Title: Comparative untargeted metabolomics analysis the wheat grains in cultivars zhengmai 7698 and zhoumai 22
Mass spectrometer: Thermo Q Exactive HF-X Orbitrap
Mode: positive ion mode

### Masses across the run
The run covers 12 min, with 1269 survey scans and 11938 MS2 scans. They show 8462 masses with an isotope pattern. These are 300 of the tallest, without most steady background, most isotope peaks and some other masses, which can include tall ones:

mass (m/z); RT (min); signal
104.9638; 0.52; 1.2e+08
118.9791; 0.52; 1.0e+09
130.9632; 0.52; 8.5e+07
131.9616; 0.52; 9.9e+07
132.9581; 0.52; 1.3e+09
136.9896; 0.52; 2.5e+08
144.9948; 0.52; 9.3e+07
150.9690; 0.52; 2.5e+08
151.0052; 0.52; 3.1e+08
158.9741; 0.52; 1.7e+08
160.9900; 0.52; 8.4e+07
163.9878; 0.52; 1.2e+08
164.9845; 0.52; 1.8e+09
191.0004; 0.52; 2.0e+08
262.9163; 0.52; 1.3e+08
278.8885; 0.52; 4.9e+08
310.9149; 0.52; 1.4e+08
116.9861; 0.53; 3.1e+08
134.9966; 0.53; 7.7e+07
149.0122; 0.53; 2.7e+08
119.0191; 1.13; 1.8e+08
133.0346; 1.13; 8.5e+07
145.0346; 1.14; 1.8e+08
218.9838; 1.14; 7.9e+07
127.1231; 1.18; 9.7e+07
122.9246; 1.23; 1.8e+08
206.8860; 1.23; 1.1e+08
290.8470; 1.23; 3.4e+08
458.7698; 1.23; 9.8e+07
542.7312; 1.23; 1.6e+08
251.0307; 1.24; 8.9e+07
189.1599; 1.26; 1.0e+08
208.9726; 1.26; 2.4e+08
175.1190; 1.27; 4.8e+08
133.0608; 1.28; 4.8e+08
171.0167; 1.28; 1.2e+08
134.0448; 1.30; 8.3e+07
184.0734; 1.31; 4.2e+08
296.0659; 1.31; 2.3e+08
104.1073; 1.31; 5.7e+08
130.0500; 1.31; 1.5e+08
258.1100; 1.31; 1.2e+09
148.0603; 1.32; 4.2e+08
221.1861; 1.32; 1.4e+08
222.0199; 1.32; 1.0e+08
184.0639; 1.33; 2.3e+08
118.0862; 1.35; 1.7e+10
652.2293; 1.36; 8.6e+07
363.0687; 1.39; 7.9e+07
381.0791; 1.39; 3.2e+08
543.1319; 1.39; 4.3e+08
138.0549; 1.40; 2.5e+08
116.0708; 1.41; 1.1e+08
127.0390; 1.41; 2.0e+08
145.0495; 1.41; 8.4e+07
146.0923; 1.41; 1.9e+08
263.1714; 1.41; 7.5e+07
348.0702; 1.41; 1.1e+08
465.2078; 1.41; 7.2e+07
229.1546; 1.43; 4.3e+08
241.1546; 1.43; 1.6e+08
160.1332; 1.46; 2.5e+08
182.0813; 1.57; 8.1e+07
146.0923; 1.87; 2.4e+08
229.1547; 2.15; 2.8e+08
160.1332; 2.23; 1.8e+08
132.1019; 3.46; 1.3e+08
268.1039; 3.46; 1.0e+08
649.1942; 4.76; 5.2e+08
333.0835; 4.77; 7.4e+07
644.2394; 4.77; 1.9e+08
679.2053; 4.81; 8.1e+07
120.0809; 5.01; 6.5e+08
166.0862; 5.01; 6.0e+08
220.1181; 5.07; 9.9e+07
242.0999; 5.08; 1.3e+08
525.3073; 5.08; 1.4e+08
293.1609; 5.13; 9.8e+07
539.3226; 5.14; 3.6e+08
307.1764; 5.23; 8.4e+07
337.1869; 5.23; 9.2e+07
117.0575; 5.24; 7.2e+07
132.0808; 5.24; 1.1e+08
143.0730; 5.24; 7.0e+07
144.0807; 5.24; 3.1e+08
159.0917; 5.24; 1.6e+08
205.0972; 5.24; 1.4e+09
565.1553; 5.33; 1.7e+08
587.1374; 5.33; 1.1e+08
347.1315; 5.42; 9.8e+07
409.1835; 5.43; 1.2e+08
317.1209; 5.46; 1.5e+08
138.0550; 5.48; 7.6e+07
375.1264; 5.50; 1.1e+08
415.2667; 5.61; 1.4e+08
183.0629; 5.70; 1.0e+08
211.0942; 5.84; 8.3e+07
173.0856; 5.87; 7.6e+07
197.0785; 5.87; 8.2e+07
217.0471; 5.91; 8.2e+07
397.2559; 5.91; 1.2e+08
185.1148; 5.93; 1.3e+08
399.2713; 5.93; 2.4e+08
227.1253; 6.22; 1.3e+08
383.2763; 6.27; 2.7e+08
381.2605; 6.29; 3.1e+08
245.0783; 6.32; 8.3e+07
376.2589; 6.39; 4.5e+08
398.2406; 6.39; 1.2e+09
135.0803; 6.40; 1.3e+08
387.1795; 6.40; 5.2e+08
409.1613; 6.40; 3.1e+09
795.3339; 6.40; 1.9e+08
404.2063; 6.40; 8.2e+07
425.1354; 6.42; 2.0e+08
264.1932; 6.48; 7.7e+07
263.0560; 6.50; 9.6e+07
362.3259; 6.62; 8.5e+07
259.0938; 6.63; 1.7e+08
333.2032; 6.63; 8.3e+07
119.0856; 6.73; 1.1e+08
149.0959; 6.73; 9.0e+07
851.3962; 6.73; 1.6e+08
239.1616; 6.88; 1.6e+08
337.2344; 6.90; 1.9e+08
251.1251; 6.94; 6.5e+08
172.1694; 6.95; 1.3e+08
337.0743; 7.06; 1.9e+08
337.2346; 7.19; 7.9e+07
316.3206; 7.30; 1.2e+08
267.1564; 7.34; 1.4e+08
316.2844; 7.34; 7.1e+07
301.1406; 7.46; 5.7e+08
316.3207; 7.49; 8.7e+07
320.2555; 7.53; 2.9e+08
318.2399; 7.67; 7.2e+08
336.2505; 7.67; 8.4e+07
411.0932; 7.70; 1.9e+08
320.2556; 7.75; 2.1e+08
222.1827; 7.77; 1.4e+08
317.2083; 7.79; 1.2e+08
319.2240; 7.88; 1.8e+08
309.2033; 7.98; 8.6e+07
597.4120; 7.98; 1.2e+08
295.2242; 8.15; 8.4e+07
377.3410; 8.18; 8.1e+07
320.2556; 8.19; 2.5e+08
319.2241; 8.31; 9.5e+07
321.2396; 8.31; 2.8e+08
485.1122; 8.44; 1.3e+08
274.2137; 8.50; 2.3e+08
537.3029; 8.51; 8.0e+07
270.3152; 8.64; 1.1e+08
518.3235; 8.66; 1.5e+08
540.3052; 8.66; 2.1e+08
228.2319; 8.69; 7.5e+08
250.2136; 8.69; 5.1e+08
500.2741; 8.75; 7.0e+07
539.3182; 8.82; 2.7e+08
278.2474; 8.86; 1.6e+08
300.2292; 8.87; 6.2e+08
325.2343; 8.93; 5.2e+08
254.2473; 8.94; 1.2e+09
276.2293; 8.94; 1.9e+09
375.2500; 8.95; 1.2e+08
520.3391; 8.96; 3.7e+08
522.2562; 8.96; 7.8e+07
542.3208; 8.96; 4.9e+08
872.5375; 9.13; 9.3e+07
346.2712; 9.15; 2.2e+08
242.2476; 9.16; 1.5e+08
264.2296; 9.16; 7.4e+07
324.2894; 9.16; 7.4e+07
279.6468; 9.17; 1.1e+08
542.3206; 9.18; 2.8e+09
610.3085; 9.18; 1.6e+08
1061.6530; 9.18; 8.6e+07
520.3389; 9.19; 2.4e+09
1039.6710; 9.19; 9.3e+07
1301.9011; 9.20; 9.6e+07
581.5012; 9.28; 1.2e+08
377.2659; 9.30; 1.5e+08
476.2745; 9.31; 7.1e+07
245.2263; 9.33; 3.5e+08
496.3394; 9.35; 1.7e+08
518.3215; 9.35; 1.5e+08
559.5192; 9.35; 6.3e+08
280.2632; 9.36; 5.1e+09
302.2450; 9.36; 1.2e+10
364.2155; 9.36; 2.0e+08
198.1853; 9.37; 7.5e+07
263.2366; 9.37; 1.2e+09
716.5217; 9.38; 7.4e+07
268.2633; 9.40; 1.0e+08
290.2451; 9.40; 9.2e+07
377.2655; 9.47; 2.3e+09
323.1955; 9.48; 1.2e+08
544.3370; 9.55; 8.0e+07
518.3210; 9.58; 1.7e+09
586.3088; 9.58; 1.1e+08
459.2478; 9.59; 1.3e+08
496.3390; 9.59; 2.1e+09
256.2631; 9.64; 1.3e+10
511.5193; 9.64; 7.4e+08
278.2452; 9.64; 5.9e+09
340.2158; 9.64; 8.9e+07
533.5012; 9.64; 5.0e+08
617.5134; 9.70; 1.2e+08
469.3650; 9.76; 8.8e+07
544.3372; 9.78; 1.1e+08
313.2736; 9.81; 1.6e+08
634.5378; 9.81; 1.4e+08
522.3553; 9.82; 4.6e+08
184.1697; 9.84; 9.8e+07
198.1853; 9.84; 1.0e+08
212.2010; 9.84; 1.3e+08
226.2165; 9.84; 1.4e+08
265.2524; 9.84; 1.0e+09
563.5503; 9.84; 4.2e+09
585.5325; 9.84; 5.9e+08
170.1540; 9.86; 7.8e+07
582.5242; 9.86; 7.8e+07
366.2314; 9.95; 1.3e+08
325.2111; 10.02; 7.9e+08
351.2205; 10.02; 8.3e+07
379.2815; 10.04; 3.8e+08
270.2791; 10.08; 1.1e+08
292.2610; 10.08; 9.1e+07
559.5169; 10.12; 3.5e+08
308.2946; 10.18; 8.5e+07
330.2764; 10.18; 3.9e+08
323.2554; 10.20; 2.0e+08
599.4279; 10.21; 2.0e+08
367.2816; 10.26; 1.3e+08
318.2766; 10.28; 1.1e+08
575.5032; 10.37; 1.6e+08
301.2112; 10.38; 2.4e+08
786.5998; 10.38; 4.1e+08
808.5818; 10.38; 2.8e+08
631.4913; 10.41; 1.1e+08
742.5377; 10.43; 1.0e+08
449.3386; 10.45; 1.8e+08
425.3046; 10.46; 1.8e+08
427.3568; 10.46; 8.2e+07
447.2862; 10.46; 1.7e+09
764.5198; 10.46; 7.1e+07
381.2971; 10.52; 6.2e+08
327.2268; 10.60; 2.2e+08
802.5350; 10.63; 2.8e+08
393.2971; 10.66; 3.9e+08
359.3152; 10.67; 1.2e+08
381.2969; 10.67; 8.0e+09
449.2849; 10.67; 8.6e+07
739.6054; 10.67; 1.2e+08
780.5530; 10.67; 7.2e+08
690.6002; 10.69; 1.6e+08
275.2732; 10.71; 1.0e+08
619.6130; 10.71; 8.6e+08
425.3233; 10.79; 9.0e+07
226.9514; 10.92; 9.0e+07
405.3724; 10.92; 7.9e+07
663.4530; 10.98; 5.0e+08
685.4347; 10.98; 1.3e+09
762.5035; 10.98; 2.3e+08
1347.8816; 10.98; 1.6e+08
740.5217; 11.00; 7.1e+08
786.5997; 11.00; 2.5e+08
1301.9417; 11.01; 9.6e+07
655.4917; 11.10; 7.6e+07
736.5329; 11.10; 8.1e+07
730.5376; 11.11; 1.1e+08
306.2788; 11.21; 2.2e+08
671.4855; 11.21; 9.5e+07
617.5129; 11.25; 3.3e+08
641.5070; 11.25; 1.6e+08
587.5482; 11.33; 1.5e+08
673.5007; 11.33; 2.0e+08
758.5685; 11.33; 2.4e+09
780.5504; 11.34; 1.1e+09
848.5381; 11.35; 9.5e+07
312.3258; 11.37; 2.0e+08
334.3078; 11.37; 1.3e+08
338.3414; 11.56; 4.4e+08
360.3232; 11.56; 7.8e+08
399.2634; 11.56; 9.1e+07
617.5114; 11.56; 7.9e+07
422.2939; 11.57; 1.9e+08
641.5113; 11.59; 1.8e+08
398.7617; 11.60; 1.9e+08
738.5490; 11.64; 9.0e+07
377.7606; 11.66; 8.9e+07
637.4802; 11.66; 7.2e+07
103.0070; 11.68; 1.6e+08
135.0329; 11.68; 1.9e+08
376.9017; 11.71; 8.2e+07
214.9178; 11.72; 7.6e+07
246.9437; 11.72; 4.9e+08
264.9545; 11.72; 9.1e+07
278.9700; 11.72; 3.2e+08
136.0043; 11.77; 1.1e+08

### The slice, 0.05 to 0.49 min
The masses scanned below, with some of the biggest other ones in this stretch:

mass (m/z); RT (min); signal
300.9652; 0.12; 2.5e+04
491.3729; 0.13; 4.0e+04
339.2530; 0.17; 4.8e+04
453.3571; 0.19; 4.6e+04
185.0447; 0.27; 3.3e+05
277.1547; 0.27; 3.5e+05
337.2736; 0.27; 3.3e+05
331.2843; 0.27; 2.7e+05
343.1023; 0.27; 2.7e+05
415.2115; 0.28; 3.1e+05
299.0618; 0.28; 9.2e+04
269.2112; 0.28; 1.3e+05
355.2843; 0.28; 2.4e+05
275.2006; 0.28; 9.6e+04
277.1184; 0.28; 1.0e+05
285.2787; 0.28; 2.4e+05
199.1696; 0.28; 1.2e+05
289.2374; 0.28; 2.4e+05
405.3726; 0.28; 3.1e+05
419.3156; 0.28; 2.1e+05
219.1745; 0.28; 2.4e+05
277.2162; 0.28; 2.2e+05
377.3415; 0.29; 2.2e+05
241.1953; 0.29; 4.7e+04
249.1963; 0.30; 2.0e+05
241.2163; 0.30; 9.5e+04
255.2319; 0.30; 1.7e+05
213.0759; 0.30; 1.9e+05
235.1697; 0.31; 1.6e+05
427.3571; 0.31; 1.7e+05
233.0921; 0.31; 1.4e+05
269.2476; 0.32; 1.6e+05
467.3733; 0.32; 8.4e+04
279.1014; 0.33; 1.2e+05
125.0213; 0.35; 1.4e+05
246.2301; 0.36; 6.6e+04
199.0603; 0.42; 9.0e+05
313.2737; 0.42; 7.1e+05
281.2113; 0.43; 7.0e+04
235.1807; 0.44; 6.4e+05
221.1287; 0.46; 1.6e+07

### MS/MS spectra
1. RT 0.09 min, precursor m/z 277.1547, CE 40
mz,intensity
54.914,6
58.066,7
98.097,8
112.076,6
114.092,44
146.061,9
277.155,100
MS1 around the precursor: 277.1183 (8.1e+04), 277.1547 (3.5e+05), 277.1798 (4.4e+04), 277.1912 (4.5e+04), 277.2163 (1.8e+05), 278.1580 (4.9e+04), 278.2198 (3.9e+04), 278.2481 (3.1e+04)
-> Ion formula probably C15H21N2O3+. This scan alone may not settle the call. Confidence 0.83. The spectrum may be mixed.
Assigned peaks: 58.066 C3H8N+; 98.097 C6H12N+ loss of C9H9NO3; 112.076 C6H10NO+ loss of C9H11NO2; 114.092 C6H12NO+ loss of C9H9NO2; 146.061 C9H8NO+ loss of C6H13NO2; 277.155 precursor

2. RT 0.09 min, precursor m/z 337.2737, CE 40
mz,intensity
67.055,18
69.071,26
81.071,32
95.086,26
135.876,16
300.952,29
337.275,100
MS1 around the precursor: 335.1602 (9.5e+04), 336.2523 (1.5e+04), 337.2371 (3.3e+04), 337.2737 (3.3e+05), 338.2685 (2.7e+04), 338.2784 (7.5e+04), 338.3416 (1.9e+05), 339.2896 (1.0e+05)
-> The ion is C21H37O3+. Confidence 1.00.
Assigned peaks: 67.055 C5H7+; 69.071 C5H9+; 81.071 C6H9+; 95.086 C7H11+; 337.275 precursor

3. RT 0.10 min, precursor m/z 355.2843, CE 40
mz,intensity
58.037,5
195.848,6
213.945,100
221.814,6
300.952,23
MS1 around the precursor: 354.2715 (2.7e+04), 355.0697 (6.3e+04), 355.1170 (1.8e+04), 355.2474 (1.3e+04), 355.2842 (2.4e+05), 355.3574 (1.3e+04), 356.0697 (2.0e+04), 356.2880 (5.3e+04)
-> Ion formula probably C21H39O4+. Some main peaks are unassigned, so the spectrum may be mixed.

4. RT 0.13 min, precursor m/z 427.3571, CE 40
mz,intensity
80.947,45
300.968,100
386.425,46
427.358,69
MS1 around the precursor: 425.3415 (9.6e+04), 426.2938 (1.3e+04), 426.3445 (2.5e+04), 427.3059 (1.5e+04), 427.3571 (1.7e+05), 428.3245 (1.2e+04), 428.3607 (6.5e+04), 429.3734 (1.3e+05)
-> Ion formula probably C27H48NaO2+. This ion alone may not settle the call. Some main peaks are unassigned, so the spectrum may be mixed.

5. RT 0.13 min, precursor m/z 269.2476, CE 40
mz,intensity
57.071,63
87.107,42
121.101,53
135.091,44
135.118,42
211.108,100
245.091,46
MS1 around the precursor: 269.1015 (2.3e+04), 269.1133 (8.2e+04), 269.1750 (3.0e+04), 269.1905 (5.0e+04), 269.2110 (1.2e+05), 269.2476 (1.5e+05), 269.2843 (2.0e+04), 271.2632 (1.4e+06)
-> Ion formula probably C17H33O2+. This scan alone may not settle the call. Some main peaks are unassigned, so the spectrum may be mixed. The spectrum may be mixed.

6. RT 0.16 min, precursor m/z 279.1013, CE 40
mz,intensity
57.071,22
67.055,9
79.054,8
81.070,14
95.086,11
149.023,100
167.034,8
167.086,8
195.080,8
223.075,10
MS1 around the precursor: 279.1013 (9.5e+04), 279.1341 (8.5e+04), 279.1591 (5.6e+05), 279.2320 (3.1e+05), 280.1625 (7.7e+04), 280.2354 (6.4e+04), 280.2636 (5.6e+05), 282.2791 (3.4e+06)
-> The ion is C18H15O3+. Confidence 0.98.
Assigned peaks: 67.055 C5H7+; 79.054 C6H7+; 81.070 C6H9+ loss of C12H6O3; 149.023 C8H5O3+ loss of C10H10; 167.086 C13H11+ loss of C5H4O3; 195.080 C14H11O+ loss of C4H4O2; 223.075 C15H11O2+ loss of C3H4O

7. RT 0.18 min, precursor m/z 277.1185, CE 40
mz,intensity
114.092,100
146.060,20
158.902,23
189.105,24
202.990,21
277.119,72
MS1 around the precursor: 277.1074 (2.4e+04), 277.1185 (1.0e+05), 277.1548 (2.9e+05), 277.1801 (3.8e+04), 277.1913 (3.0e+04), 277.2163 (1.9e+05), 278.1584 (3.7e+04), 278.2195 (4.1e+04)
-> Ion formula probably C14H17N2O4+. Confidence 0.58. The spectrum may be mixed.
Assigned peaks: 114.092 C6H12NO+ loss of C8H5NO3; 146.060 C9H8NO+ loss of C5H9NO3; 277.119 precursor

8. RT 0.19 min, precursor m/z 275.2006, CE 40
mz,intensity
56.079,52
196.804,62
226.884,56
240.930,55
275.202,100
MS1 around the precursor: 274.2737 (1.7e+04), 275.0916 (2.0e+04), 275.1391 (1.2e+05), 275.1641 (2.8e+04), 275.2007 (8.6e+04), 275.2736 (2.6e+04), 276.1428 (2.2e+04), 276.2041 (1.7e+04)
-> Ion formula probably C18H27O2+. The spectrum may be mixed.

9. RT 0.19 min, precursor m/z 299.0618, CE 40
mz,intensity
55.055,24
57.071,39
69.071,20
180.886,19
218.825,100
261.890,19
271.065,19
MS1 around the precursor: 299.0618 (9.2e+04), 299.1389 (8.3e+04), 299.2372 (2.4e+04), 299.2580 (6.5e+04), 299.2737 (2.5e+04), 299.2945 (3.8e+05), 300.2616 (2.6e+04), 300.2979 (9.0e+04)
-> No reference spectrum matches. No confident formula. Low-mass fragments fit 69.071 C5H9+, 57.071 C4H9+, 55.055 C4H7+. The spectrum may be mixed.

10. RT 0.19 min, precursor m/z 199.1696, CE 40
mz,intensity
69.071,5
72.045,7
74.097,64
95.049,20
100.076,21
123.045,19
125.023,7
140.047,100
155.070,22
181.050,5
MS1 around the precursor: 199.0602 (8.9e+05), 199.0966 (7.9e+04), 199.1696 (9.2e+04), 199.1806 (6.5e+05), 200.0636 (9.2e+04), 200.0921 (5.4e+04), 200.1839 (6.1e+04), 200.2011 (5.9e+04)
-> Ion formula probably C12H23O2+. This spectrum alone may not be enough to confirm it. Some main peaks are unassigned, so the spectrum may be mixed. The spectrum may be mixed.

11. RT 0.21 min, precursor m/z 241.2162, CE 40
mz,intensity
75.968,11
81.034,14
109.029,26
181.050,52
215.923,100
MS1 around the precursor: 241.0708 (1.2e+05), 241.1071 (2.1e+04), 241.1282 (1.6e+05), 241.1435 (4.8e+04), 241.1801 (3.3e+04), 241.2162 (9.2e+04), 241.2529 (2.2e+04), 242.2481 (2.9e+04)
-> Ion formula probably C15H29O2+. Some main peaks are unassigned, so the spectrum may be mixed. The spectrum may be mixed.

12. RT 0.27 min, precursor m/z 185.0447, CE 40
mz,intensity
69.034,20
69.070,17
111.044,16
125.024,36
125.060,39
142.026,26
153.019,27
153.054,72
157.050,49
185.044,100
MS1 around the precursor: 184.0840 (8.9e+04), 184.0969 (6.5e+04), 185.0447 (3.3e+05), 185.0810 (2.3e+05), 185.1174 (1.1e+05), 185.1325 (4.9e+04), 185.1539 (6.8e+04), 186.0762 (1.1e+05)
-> Ion C8H9O5+, likely [M+H]+ of C8H8O5; structure open. Confidence 0.86. The spectrum may be mixed.
Possible structures for C8H8O5 [M+H]+ (probability): 2-hydroxy-3,5-dimethoxycyclohexa-2,5-diene-1,4-dione, COC1=CC(=O)C(O)=C(OC)C1=O: 0.36; COC1=C(C)C(=O)C(O)=C(O)C1=O: 0.06; Spinulosin, COC1=C(O)C(=O)C(C)=C(O)C1=O: 0.04; none of these: 0.54
Assigned peaks: 69.034 C4H5O+ loss of C4H4O4; 69.070 C5H9+ loss of C3O5; 111.044 C6H7O2+ loss of C2H2O3; 125.024 C6H5O3+ loss of C2H4O2; 142.026 C6H6O4+•; 153.019 C7H5O4+ loss of CH4O; 157.050 C7H9O4+ loss of CO; 185.044 precursor

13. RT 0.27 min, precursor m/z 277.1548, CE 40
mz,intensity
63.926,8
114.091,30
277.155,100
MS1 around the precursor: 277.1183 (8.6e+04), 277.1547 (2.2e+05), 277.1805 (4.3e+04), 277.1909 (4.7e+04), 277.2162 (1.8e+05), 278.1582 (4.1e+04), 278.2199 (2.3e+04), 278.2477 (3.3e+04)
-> Ion formula probably C15H21N2O3+. This scan alone may not settle the call. Confidence 0.77. The spectrum may be mixed.
Assigned peaks: 114.091 C6H12NO+ loss of C9H9NO2; 277.155 precursor

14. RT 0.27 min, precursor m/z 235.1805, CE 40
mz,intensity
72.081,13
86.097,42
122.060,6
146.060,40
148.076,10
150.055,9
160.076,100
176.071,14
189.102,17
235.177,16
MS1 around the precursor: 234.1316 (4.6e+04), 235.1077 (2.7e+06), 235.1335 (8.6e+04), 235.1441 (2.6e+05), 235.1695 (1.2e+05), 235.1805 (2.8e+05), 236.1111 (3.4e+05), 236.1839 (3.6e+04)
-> Ion formula probably C14H23N2O+. The spectrum may be mixed.

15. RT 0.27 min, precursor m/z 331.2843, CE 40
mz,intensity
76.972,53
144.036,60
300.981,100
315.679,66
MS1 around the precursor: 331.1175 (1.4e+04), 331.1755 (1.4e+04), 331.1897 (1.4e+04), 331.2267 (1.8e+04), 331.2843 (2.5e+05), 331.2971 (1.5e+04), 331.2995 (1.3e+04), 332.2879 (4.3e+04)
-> Ion formula probably C19H39O4+. This scan alone may not settle the call. Some main peaks are unassigned, so the spectrum may be mixed.

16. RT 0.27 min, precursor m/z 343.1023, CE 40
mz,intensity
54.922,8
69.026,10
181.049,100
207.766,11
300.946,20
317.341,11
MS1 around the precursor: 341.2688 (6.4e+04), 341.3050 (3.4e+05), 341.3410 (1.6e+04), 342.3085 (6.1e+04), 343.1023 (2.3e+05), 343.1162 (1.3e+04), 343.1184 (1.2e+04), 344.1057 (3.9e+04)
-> Ion formula probably C15H19O9+. This scan alone may not settle the call. Confidence 0.87.
Assigned peaks: 181.049 C9H9O4+ loss of C6H10O5

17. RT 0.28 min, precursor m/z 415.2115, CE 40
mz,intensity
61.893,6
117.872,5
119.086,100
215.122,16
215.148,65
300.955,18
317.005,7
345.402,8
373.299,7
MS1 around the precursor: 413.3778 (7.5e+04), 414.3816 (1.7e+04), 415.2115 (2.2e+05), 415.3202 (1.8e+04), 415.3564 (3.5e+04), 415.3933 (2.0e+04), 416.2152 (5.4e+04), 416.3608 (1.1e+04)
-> Ion formula probably C24H31O6+. Confidence 0.66.
Possible structures (probability): Schizandrin, COc1cc2c(c(OC)c1OC)-c1c(cc(OC)c(OC)c1OC)CC(C)(O)C(C)C2 as [M+H-H2O]+: 0.35; Dimethyldibenzylidene sorbitol, Cc1ccc(C2OC3COC(c4ccc(C)c(C)c4)OC3C(C(O)CO)O2)cc1C as [M+H]+: 0.04; none of these: 0.61
Assigned peaks: 119.086 C9H11+

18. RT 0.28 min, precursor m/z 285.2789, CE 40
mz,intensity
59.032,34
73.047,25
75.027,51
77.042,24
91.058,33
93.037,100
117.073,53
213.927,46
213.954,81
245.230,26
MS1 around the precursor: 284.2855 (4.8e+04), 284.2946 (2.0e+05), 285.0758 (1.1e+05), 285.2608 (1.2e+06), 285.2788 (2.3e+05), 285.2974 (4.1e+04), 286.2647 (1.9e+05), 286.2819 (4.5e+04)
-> Ion formula probably C18H37O2+. This spectrum alone may not be enough to confirm it. Some main peaks are unassigned, so the spectrum may be mixed. The spectrum may be mixed.

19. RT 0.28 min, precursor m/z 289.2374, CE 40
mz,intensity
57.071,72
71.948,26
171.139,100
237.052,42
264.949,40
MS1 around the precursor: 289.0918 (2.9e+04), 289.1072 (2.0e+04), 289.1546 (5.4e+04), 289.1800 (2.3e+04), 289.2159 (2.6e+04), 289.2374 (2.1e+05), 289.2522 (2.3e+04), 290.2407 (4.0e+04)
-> The ion is C16H33O4+. Confidence 0.94.
Possible structures for C16H32O4 [M+H]+ (probability): 2-(2-butoxyethoxy)ethyl octanoate, CCCCCCCC(=O)OCCOCCOCCCC: 0.28; 2-(2-butoxyethoxy)ethyl 2-ethyl-4-methylpentanoate, CCCCOCCOCCOC(=O)C(CC)CC(C)C: 0.05; Diethylene glycol monolaurate, CCCCCCCCCCCC(=O)OCCOCCO: 0.03; none of these: 0.64
Assigned peaks: 57.071 C4H9+; 171.139 C10H19O2+ loss of C6H14O2

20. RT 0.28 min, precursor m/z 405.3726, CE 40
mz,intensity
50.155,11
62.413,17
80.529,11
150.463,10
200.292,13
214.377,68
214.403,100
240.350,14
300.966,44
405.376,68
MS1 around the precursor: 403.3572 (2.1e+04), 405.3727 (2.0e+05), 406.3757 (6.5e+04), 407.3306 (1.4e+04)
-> Ion formula probably C27H49O2+. This scan alone may not settle the call. Some main peaks are unassigned, so the spectrum may be mixed.

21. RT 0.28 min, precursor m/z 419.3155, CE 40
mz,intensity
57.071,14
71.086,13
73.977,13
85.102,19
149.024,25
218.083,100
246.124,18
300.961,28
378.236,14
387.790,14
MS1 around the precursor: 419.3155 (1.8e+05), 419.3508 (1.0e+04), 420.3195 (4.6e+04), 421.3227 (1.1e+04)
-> Ion formula probably C26H43O4+. Some main peaks are unassigned, so the spectrum may be mixed.

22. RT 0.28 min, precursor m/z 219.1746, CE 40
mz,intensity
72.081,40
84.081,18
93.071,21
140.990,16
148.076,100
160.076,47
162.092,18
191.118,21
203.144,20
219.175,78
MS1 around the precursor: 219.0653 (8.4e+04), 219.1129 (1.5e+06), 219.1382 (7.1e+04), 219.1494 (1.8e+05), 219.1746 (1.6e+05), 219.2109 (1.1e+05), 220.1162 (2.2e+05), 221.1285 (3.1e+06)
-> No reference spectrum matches. No confident formula. Low-mass fragments fit 93.071 C7H9+. The spectrum may be mixed.

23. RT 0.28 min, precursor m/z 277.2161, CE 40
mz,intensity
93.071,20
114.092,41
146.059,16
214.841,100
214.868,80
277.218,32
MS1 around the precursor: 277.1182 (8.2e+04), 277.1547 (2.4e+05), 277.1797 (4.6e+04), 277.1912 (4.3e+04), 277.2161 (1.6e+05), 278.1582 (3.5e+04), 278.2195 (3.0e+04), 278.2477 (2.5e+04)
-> Ion formula probably C18H29O2+. The spectrum may be mixed.

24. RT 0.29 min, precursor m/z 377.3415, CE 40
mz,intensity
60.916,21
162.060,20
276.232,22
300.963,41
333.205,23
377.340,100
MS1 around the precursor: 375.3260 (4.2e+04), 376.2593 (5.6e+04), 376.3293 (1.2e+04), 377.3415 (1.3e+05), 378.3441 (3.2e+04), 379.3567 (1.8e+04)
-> Ion formula probably C25H45O2+. This scan alone may not settle the call. Some main peaks are unassigned, so the spectrum may be mixed.

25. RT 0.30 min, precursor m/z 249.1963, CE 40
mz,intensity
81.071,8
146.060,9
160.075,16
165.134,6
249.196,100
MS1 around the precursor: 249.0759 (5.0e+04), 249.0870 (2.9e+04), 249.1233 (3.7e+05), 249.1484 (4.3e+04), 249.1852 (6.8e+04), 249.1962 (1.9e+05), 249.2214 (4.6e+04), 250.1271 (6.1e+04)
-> Ion formula probably C15H25N2O+. This scan alone may not settle the call. The spectrum may be mixed.

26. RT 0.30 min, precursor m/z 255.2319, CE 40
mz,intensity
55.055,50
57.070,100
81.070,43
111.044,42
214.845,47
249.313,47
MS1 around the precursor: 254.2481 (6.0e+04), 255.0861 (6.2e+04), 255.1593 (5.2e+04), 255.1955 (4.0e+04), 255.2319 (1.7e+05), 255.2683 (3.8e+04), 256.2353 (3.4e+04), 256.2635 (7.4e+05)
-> Ion formula probably C16H31O2+. Confidence 0.84. The spectrum may be mixed.
Possible structures for C16H30O2 [M+H]+ (probability): 7Z-Tetradecenyl acetate, CCCCCCC=CCCCCCCOC(C)=O: 0.27; 9E-Tetradecenyl acetate, CCCCC=CCCCCCCCCOC(C)=O: 0.11; 5Z-Tetradecenyl acetate, CCCCCCCCC=CCCCCOC(C)=O: 0.06; 8Z-Tetradecenyl acetate, CCCCCC=CCCCCCCCOC(C)=O: 0.04; none of these: 0.52
Assigned peaks: 55.055 C4H7+; 57.070 C4H9+ loss of C12H22O2; 81.070 C6H9+ loss of C10H22O2

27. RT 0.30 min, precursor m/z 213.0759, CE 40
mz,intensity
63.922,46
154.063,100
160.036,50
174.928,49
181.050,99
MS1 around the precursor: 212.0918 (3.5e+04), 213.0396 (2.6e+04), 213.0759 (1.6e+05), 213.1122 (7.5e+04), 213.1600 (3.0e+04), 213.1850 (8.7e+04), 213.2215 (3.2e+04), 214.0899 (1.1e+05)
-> The ion is C10H13O5+. Confidence 0.93.
Possible structures for C10H12O5 [M+H]+ (probability): Methyl syringate, COC(=O)c1cc(OC)c(O)c(OC)c1: 0.41; COC(=O)c1cc(O)c(OC)c(OC)c1: 0.06; 3,4,5-Trimethoxybenzoic acid, COc1cc(C(=O)O)cc(OC)c1OC: 0.05; none of these: 0.48
Assigned peaks: 154.063 C8H10O3+•; 181.050 C9H9O4+ loss of CH4O

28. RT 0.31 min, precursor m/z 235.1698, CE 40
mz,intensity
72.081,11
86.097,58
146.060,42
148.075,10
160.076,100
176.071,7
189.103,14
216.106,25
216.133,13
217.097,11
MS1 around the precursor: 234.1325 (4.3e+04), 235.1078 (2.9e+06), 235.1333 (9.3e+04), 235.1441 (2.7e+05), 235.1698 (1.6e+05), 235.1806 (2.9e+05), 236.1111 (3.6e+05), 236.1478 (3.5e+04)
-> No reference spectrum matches. No confident formula. Low-mass fragments fit 86.097 C5H12N+, 72.081 C4H10N+. Often a marker: 86.097 (leucine or isoleucine immonium); isomers are possible. The spectrum may be mixed.

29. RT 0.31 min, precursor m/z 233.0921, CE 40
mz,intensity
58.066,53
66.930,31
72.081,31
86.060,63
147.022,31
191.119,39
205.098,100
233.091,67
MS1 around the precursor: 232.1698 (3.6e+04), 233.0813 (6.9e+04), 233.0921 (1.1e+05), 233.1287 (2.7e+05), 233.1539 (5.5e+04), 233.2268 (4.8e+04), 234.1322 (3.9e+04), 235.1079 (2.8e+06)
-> The ion is C12H13N2O3+. Confidence 0.99.
Possible structures for C12H12N2O3 [M+H]+ (probability): O=C1c2ccccc2N=C(O)C2CC(O)CN12: 0.12; O=C1C2COCCN2C(=O)N1c1ccccc1: 0.08; none of these: 0.80
Assigned peaks: 58.066 C3H8N+ loss of C9H5NO3; 86.060 C4H8NO+ loss of C8H5NO2; 205.098 C11H13N2O2+ loss of CO; 233.091 precursor

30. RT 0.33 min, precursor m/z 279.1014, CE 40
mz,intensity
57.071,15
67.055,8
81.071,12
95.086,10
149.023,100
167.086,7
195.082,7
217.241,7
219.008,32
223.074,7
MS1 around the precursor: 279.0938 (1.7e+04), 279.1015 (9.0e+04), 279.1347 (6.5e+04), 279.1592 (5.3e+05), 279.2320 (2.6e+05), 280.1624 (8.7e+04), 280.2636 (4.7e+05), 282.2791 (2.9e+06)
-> The ion is C18H15O3+. Confidence 0.98.
Assigned peaks: 67.055 C5H7+; 81.071 C6H9+ loss of C12H6O3; 149.023 C8H5O3+ loss of C10H10; 167.086 C13H11+ loss of C5H4O3

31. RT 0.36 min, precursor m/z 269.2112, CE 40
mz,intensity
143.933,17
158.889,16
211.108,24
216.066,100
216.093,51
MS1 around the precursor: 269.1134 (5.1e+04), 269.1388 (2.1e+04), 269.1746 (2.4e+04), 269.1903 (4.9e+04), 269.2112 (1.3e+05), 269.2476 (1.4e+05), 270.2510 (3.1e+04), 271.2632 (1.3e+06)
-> Ion formula probably C16H29O3+. Some main peaks are unassigned, so the spectrum may be mixed. The spectrum may be mixed.

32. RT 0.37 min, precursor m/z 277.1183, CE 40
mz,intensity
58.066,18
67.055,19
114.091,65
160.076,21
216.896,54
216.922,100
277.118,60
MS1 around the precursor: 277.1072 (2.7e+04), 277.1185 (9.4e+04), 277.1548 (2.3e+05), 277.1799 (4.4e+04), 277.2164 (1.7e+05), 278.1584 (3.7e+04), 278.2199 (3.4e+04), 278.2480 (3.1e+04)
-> Ion formula probably C14H17N2O4+. This scan alone may not settle the call. The spectrum may be mixed.

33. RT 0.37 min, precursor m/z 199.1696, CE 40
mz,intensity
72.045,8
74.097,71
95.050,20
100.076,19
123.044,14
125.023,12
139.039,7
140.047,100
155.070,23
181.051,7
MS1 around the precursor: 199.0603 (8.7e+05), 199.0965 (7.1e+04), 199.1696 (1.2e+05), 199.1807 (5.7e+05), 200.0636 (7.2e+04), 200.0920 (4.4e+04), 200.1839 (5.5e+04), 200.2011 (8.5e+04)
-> Ion formula probably C12H23O2+. This spectrum alone may not be enough to confirm it. Some main peaks are unassigned, so the spectrum may be mixed. The spectrum may be mixed.

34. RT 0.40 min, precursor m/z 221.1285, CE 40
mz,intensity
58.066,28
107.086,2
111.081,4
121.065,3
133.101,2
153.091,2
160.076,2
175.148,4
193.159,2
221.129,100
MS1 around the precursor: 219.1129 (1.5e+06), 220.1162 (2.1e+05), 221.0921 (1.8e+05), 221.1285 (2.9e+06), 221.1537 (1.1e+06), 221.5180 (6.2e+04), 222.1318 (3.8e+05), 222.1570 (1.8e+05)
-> Ion C12H17N2O2+, likely [M+H]+ of C12H16N2O2; structure open. Confidence 0.88.
Possible structures for C12H16N2O2 [M+H]+ (probability): O=c1cccc2n1CC1CC2CN(CO)C1: 0.43; C[N+]1([O-])CC2CC(C1)c1cccc(=O)n1C2: 0.04; none of these: 0.53
Assigned peaks: 58.066 C3H8N+ loss of C9H9NO2; 107.086 C8H11+ loss of C4H6N2O2; 111.081 C7H11O+ loss of C5H6N2O; 121.065 C8H9O+ loss of C4H8N2O; 133.101 C10H13+ loss of C2H4N2O2; 153.091 C9H13O2+ loss of C3H4N2; 160.076 C10H10NO+ loss of C2H7NO; 221.129 precursor

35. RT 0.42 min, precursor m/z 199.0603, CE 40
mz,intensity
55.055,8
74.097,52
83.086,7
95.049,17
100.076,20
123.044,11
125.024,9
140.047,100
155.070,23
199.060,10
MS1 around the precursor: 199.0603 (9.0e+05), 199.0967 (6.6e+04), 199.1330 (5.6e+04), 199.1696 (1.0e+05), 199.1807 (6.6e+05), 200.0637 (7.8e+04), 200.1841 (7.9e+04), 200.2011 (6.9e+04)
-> Likely Syringic acid, COc1cc(C(=O)O)cc(OC)c1O (C9H10O5, [M+H]+). Confidence 0.76. Class: Benzene and substituted derivatives. The spectrum may be mixed.
Possible structures for C9H10O5 [M+H]+ (probability): Syringic acid, COc1cc(C(=O)O)cc(OC)c1O: 0.76; 3-Hydroxy-4,5-dimethoxybenzoic acid, COc1cc(C(=O)O)cc(O)c1OC: 0.05; none of these: 0.19
Assigned peaks: 55.055 C4H7+ loss of C5H4O5; 83.086 C6H11+ loss of C3O5; 95.049 C6H7O+ loss of C3H4O4; 123.044 C7H7O2+ loss of C2H4O3; 125.024 C6H5O3+ loss of C3H6O2; 140.047 C7H8O3+•; 155.070 C8H11O3+ loss of CO2; 199.060 precursor

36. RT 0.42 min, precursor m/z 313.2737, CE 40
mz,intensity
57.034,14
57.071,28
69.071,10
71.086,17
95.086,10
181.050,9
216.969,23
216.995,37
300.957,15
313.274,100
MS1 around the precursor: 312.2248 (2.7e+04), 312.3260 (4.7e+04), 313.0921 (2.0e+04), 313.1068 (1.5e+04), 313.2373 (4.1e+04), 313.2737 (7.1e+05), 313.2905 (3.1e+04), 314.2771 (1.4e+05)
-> The ion is C19H37O3+.

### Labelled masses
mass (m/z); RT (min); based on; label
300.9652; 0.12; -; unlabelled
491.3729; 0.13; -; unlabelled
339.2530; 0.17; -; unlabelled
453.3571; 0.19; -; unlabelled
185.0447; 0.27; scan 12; probably C8H8O5 [M+H]+ (the spectrum may be mixed)
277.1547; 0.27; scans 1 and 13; tentatively C15H21N2O3+ (the spectrum may be mixed)
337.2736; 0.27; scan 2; C21H37O3+
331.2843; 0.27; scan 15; tentatively C19H39O4+ (the spectrum may be mixed)
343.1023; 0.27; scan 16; tentatively C15H19O9+
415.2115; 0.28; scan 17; tentatively C24H31O6+
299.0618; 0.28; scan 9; unlabelled
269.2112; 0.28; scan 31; tentatively C16H29O3+ (the spectrum may be mixed)
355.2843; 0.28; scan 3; tentatively C21H39O4+ (the spectrum may be mixed)
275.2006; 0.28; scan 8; tentatively C18H27O2+ (the spectrum may be mixed)
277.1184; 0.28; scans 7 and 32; tentatively C14H17N2O4+ (the spectrum may be mixed)
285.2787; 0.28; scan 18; tentatively C18H37O2+ (the spectrum may be mixed)
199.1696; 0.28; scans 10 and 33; tentatively C12H23O2+ (the spectrum may be mixed)
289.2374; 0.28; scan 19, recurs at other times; C16H33O4+ (perhaps background, or a peak's tail)
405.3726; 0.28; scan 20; tentatively C27H49O2+ (the spectrum may be mixed)
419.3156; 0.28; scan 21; tentatively C26H43O4+ (the spectrum may be mixed)
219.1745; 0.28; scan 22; unlabelled
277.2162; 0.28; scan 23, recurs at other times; tentatively C18H29O2+ (the spectrum may be mixed) (perhaps background, or a peak's tail)
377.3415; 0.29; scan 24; tentatively C25H45O2+ (the spectrum may be mixed)
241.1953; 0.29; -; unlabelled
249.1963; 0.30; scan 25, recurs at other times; tentatively C15H25N2O+ (the spectrum may be mixed) (perhaps background, or a peak's tail)
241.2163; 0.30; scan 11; tentatively C15H29O2+ (the spectrum may be mixed)
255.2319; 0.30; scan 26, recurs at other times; tentatively C16H31O2+ (the spectrum may be mixed) (perhaps background, or a peak's tail)
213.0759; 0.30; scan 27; C10H13O5+
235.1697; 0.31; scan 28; unlabelled
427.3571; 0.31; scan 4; tentatively C27H48NaO2+ (the spectrum may be mixed)
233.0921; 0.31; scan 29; C12H13N2O3+
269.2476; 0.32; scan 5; tentatively C17H33O2+ (the spectrum may be mixed)
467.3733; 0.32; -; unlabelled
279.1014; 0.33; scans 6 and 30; C18H15O3+
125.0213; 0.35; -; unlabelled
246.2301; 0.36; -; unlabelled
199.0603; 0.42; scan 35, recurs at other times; likely Syringic acid, C9H10O5 [M+H]+ (the spectrum may be mixed) (perhaps background, or a peak's tail)
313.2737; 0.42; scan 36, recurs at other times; probably C19H37O3+ (perhaps background, or a peak's tail)
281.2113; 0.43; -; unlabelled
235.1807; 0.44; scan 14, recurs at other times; tentatively C14H23N2O+ (the spectrum may be mixed) (perhaps background, or a peak's tail)
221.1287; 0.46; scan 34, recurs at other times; probably C12H16N2O2 [M+H]+ (perhaps background, or a peak's tail)